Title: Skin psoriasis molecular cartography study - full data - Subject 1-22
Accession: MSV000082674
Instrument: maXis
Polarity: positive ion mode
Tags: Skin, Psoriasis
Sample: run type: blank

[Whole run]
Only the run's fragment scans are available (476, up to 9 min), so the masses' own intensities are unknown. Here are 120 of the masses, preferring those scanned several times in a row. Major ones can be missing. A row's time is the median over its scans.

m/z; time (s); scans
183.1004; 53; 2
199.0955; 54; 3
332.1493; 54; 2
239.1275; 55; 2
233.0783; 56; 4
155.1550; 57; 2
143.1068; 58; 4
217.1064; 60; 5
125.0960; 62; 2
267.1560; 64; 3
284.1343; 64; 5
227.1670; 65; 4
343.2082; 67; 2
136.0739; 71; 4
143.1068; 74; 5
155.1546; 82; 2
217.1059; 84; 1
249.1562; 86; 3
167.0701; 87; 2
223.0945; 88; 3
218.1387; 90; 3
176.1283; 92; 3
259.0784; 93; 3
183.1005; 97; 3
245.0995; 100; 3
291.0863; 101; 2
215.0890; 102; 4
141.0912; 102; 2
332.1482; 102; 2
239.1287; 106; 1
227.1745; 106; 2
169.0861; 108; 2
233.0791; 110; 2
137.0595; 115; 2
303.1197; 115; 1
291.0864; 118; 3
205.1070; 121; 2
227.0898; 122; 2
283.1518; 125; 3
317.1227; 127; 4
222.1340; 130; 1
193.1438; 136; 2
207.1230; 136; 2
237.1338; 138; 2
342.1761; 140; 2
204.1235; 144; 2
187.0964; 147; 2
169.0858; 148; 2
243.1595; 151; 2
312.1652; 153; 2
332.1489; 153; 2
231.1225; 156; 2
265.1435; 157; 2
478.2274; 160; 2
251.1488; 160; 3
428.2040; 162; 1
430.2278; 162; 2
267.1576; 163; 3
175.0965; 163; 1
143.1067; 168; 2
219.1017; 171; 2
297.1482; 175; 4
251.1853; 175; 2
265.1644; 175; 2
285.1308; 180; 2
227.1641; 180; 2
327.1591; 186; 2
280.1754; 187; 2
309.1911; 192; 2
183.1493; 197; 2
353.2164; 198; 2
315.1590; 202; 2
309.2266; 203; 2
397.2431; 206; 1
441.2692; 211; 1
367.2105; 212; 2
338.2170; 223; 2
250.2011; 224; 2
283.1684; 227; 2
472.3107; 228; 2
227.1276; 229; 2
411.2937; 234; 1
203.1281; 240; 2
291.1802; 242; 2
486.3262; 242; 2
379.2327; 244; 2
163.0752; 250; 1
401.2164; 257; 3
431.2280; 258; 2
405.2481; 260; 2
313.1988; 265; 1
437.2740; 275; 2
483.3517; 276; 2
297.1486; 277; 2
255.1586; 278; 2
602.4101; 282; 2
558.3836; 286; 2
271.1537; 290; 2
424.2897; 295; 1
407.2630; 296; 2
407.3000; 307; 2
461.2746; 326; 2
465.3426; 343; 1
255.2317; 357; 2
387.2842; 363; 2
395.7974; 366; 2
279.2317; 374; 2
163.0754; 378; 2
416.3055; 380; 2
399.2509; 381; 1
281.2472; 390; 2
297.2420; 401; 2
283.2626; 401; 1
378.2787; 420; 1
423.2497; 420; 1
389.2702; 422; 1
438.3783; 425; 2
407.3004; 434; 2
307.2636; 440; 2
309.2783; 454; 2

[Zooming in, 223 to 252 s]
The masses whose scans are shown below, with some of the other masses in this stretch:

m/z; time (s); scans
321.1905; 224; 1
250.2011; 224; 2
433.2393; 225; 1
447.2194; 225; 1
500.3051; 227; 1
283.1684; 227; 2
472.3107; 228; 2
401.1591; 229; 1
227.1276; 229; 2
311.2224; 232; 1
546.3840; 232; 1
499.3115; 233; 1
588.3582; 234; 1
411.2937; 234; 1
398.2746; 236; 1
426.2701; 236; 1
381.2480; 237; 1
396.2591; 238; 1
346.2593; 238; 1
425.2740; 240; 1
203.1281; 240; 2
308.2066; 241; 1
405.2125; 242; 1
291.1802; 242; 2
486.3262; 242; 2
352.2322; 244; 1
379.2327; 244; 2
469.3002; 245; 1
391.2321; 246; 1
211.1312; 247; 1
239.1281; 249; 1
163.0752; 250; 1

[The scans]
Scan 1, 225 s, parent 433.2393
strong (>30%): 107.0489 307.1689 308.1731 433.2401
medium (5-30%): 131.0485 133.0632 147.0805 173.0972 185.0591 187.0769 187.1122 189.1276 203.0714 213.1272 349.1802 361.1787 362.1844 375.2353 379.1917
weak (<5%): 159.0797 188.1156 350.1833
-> Ion formula probably C19H38NaO9+. Another ion of the same compound would help confirm this.

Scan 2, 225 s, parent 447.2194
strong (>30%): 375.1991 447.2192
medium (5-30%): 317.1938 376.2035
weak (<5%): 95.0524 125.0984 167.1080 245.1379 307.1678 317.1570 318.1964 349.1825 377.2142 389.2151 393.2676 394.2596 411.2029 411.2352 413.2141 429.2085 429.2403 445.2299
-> Candidate ion formulas, none certain: C25H35O5S+, score 0.29; C23H29F2N4O3+, score 0.10.

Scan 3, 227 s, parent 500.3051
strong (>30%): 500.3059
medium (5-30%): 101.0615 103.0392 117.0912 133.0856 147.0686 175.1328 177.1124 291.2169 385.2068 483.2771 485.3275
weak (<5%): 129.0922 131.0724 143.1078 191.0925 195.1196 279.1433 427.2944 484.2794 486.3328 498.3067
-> Mass differences fit NH3 to 483.2771. Fragments with one fitting formula: 143.1078 C8H15O2+, 103.0392 C4H7O3+.

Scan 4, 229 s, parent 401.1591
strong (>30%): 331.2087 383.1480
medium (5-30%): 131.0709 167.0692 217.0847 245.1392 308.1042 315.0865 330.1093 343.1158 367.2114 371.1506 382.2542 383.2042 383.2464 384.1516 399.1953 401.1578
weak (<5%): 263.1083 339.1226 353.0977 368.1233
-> Ion formula probably C22H25O7+. Much of the strong signal is not assigned to this ion.

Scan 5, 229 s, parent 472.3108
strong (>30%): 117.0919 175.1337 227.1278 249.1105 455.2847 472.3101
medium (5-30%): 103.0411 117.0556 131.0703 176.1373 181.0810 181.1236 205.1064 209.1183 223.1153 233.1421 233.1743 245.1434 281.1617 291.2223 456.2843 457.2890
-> Ion C21H46NO10+, likely [M+NH4]+ of C21H42O10; structure open. This scan alone may not settle the call. (p = 0.90).
Fragment ions: 117.0556 = C5H9O3+; 117.0919 = C6H13O2+; 131.0703 = C6H11O3+; 175.1337 = C9H19O3+; 205.1064 = C9H17O5+; 209.1183 = C12H17O3+; 227.1278 = C12H19O4+; 233.1743 = C12H25O4+; 249.1105 = C14H17O4+; 455.2847 = C21H43O10+ (loss of NH3); 472.3101 = C21H46NO10+ precursor

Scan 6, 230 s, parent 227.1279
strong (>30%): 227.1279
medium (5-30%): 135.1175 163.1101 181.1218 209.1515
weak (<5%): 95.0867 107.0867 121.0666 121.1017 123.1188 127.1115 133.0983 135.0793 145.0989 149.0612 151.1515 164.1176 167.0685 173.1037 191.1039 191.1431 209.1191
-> Composition C12H19O4+; not identified further. This scan alone may not settle the call.

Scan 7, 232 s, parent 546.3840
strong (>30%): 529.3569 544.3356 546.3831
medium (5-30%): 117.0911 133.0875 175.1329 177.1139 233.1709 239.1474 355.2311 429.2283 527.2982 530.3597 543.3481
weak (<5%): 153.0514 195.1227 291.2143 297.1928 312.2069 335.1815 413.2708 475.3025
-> Mass differences fit NH3 to 529.3569.

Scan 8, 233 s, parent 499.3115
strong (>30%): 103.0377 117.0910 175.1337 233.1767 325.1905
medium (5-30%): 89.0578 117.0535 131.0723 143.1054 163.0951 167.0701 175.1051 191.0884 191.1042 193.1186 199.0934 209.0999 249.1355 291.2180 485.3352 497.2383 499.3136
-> Ion formula probably C23H47O11+. This scan alone may not settle the call.

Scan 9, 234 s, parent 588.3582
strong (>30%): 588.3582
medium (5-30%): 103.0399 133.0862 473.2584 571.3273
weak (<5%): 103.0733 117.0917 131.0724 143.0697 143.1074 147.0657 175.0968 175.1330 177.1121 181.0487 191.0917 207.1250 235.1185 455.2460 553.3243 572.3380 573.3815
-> Mass differences fit H2O + NH3 to 553.3243. Fragments with one fitting formula: 143.1074 C8H15O2+, 117.0917 C6H13O2+.

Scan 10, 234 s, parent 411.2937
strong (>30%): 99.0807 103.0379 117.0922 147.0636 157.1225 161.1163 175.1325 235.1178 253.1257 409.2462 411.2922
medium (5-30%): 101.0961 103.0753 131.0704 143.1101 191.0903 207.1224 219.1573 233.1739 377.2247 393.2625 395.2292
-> Ion C20H43O8+, likely [M+H]+ of C20H42O8; structure open. (p = 0.88).
Fragment ions: 99.0807 = C6H11O+; 101.0961 = C6H13O+; 103.0379 = C4H7O3+; 103.0753 = C5H11O2+; 131.0704 = C6H11O3+; 157.1225 = C9H17O2+; 161.1163 = C8H17O3+; 175.1325 = C9H19O3+; 191.0903 = C8H15O5+; 207.1224 = C9H19O5+; 219.1573 = C11H23O4+; 233.1739 = C12H25O4+; 411.2922 = C20H43O8+ precursor

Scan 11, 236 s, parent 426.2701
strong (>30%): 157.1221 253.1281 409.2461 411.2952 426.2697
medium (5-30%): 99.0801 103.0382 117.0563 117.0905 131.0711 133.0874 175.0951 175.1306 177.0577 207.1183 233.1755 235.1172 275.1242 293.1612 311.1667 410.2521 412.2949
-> Composition C19H40NO9+; not identified further. (p = 0.93).
Fragment ions: 99.0801 = C6H11O+; 103.0382 = C4H7O3+; 117.0905 = C6H13O2+; 131.0711 = C6H11O3+; 157.1221 = C9H17O2+; 175.0951 = C8H15O4+; 233.1755 = C12H25O4+; 235.1172 = C10H19O6+; 253.1281 = C10H21O7+; 426.2697 = C19H40NO9+ precursor

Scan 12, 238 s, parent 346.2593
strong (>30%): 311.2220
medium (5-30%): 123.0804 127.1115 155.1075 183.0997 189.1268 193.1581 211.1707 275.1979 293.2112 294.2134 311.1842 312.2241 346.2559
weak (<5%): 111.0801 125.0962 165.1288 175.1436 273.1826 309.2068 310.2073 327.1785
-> Ion formula probably C18H36NO5+. This scan alone may not settle the call. (p = 0.78).
Fragment ions: 123.0804 = C8H11O+; 125.0962 = C8H13O+; 127.1115 = C8H15O+; 155.1075 = C9H15O2+; 189.1268 = C13H17O+; 293.2112 = C18H29O3+ (loss of 2 H2O + NH3); 311.2220 = C18H31O4+ (loss of H2O + NH3); 346.2559 = C18H36NO5+ precursor

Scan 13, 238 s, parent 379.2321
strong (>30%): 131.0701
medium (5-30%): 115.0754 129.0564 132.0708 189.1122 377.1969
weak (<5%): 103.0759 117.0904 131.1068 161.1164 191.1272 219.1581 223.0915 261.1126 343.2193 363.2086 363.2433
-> Ion formula probably C18H35O8+. This scan alone may not settle the call. (p = 0.66).
Fragment ions: 115.0754 = C6H11O2+; 117.0904 = C6H13O2+; 131.0701 = C6H11O3+; 131.1068 = C7H15O2+; 189.1122 = C9H17O4+; 191.1272 = C9H19O4+

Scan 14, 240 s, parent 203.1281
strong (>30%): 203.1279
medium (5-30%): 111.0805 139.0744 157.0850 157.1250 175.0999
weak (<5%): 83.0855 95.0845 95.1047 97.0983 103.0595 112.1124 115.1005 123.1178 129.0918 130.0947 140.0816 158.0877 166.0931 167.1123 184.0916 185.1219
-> Composition C10H19O4+; not identified further. This scan alone may not settle the call. (p = 0.94).
Chance of each structure for C10H18O4 [M+H]+: 0.15 8-ethoxy-8-oxooctanoic acid, CCOC(=O)CCCCCCC(=O)O; 0.85 none of these
Fragment ions: 83.0855 = C6H11+; 95.0845 = C7H11+; 111.0805 = C7H11O+ (loss of C3H8O3); 123.1178 = C9H15+ (loss of CH4O4); 129.0918 = C7H13O2+ (loss of C3H6O2); 139.0744 = C8H11O2+; 157.0850 = C8H13O3+ (loss of C2H6O); 203.1279 = C10H19O4+ precursor

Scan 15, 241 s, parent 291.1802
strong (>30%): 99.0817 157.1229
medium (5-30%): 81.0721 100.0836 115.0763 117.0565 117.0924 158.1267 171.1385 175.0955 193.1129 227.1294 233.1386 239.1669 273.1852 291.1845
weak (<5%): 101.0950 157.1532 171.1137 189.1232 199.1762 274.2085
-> Composition C14H27O6+; not identified further. Another ion of the same compound would help confirm this.

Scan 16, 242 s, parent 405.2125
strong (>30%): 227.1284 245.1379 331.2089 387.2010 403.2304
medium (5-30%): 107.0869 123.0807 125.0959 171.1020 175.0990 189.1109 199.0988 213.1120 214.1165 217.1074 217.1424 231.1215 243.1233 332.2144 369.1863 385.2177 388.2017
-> Composition C19H33O9+; not identified further. (p = 0.94). Class: Glycerolipids. This scan alone may not settle the call.
Fragment ions: 123.0807 = C8H11O+; 125.0959 = C8H13O+; 171.1020 = C9H15O3+; 189.1109 = C9H17O4+; 213.1120 = C11H17O4+; 217.1074 = C10H17O5+; 217.1424 = C11H21O4+; 227.1284 = C12H19O4+; 231.1215 = C11H19O5+; 243.1233 = C12H19O5+; 245.1379 = C12H21O5+; 331.2089 = C17H31O6+ (loss of C2H2O3); 387.2010 = C19H31O8+ (loss of H2O)

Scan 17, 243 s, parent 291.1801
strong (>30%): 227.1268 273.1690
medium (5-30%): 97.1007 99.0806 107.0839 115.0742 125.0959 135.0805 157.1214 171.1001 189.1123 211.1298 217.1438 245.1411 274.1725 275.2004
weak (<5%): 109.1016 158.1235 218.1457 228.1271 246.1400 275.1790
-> Composition C14H27O6+; not identified further. This scan alone may not settle the call. (p = 0.93).
Fragment ions: 97.1007 = C7H13+; 99.0806 = C6H11O+; 115.0742 = C6H11O2+; 125.0959 = C8H13O+; 135.0805 = C9H11O+; 157.1214 = C9H17O2+; 171.1001 = C9H15O3+; 189.1123 = C9H17O4+; 217.1438 = C11H21O4+ (loss of C3H6O2); 227.1268 = C12H19O4+; 273.1690 = C14H25O5+ (loss of H2O)

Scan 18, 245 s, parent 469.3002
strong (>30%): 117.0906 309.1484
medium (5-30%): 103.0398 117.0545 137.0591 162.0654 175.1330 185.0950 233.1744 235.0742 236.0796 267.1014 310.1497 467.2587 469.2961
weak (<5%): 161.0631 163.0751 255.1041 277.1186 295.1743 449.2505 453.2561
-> Ion formula probably C22H45O10+. This scan alone may not settle the call. Much of the strong signal is not assigned to this ion.

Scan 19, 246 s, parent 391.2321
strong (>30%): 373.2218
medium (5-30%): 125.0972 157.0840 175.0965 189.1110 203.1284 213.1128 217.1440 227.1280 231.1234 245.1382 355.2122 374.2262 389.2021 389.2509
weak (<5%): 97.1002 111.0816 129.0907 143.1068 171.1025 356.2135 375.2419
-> Ion formula probably C19H35O8+.
Fragment ions: 125.0972 = C8H13O+; 129.0907 = C7H13O2+; 171.1025 = C9H15O3+; 175.0965 = C8H15O4+; 189.1110 = C9H17O4+; 203.1284 = C10H19O4+; 213.1128 = C11H17O4+; 217.1440 = C11H21O4+; 227.1280 = C12H19O4+; 231.1234 = C11H19O5+; 245.1382 = C12H21O5+; 355.2122 = C19H31O6+ (loss of 2 H2O); 373.2218 = C19H33O7+ (loss of H2O)

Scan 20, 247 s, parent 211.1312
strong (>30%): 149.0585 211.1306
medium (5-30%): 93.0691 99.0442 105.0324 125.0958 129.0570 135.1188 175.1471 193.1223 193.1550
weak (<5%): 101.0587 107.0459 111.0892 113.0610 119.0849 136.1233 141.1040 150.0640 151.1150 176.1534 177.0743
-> Candidate ion formulas, none certain: C12H19O3+, score 0.80. If C12H19O3+: assigned product ions: 193.1223 C12H17O2+, 149.0585 C9H9O2+, 125.0958 C8H13O+, 119.0849 C9H11+, 105.0324 C7H5O+, 101.0587 C5H9O2+, 99.0442 C5H7O2+, 93.0691 C7H9+.

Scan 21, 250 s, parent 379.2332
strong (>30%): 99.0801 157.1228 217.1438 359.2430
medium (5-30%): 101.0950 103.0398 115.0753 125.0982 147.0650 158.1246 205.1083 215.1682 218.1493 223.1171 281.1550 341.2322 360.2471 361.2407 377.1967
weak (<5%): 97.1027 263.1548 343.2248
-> Ion C18H35O8+, likely [M+H]+ of C18H34O8; structure open. This scan alone may not settle the call. (p = 0.76).
Fragment ions: 99.0801 = C6H11O+; 101.0950 = C6H13O+; 103.0398 = C4H7O3+; 115.0753 = C6H11O2+; 147.0650 = C6H11O4+; 157.1228 = C9H17O2+; 205.1083 = C9H17O5+; 217.1438 = C11H21O4+; 223.1171 = C9H19O6+

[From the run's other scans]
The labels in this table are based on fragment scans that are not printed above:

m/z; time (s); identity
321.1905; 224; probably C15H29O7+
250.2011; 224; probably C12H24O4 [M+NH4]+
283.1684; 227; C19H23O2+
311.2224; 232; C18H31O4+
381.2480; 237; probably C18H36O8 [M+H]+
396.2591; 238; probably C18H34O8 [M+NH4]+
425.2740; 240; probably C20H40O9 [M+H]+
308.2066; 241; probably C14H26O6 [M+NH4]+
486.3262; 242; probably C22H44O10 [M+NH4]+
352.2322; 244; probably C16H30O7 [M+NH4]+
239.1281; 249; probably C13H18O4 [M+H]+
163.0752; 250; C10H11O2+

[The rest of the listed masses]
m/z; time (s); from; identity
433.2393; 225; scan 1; tentatively C19H38NaO9+
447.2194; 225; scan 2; unknown
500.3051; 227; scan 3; unknown
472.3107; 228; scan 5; probably C21H42O10 [M+NH4]+
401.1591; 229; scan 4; tentatively C22H25O7+ (the spectrum may be mixed)
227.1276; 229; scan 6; probably C12H19O4+
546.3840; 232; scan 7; unknown
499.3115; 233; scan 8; tentatively C23H47O11+
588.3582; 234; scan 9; unknown
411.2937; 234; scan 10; probably C20H42O8 [M+H]+
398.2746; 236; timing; probably [M+NH4]+ of the molecule that gives 381.2480 (C18H36O8)
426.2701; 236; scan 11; C19H40NO9+
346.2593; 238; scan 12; tentatively C18H36NO5+
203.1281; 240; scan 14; probably C10H19O4+
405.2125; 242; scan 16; probably C19H33O9+
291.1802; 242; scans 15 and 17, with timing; probably [M+H]+ of the molecule that gives 308.2066 (C14H26O6)
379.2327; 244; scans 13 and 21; probably C18H34O8 [M+H]+
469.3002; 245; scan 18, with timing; probably [M+H]+ of the molecule that gives 486.3262 (C22H44O10)
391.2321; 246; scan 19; tentatively C19H35O8+
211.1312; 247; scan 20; unknown

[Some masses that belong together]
- At 237 s, 2 masses probably come from one molecule, C18H36O8: 381.2480 [M+H]+ and 398.2746 [M+NH4]+.
- At 241 s, 2 masses probably come from one molecule, C14H26O6: 308.2066 [M+NH4]+ and 291.1802 [M+H]+.
- At 242 s, 2 masses probably come from one molecule, C22H44O10: 486.3262 [M+NH4]+ and 469.3002 [M+H]+.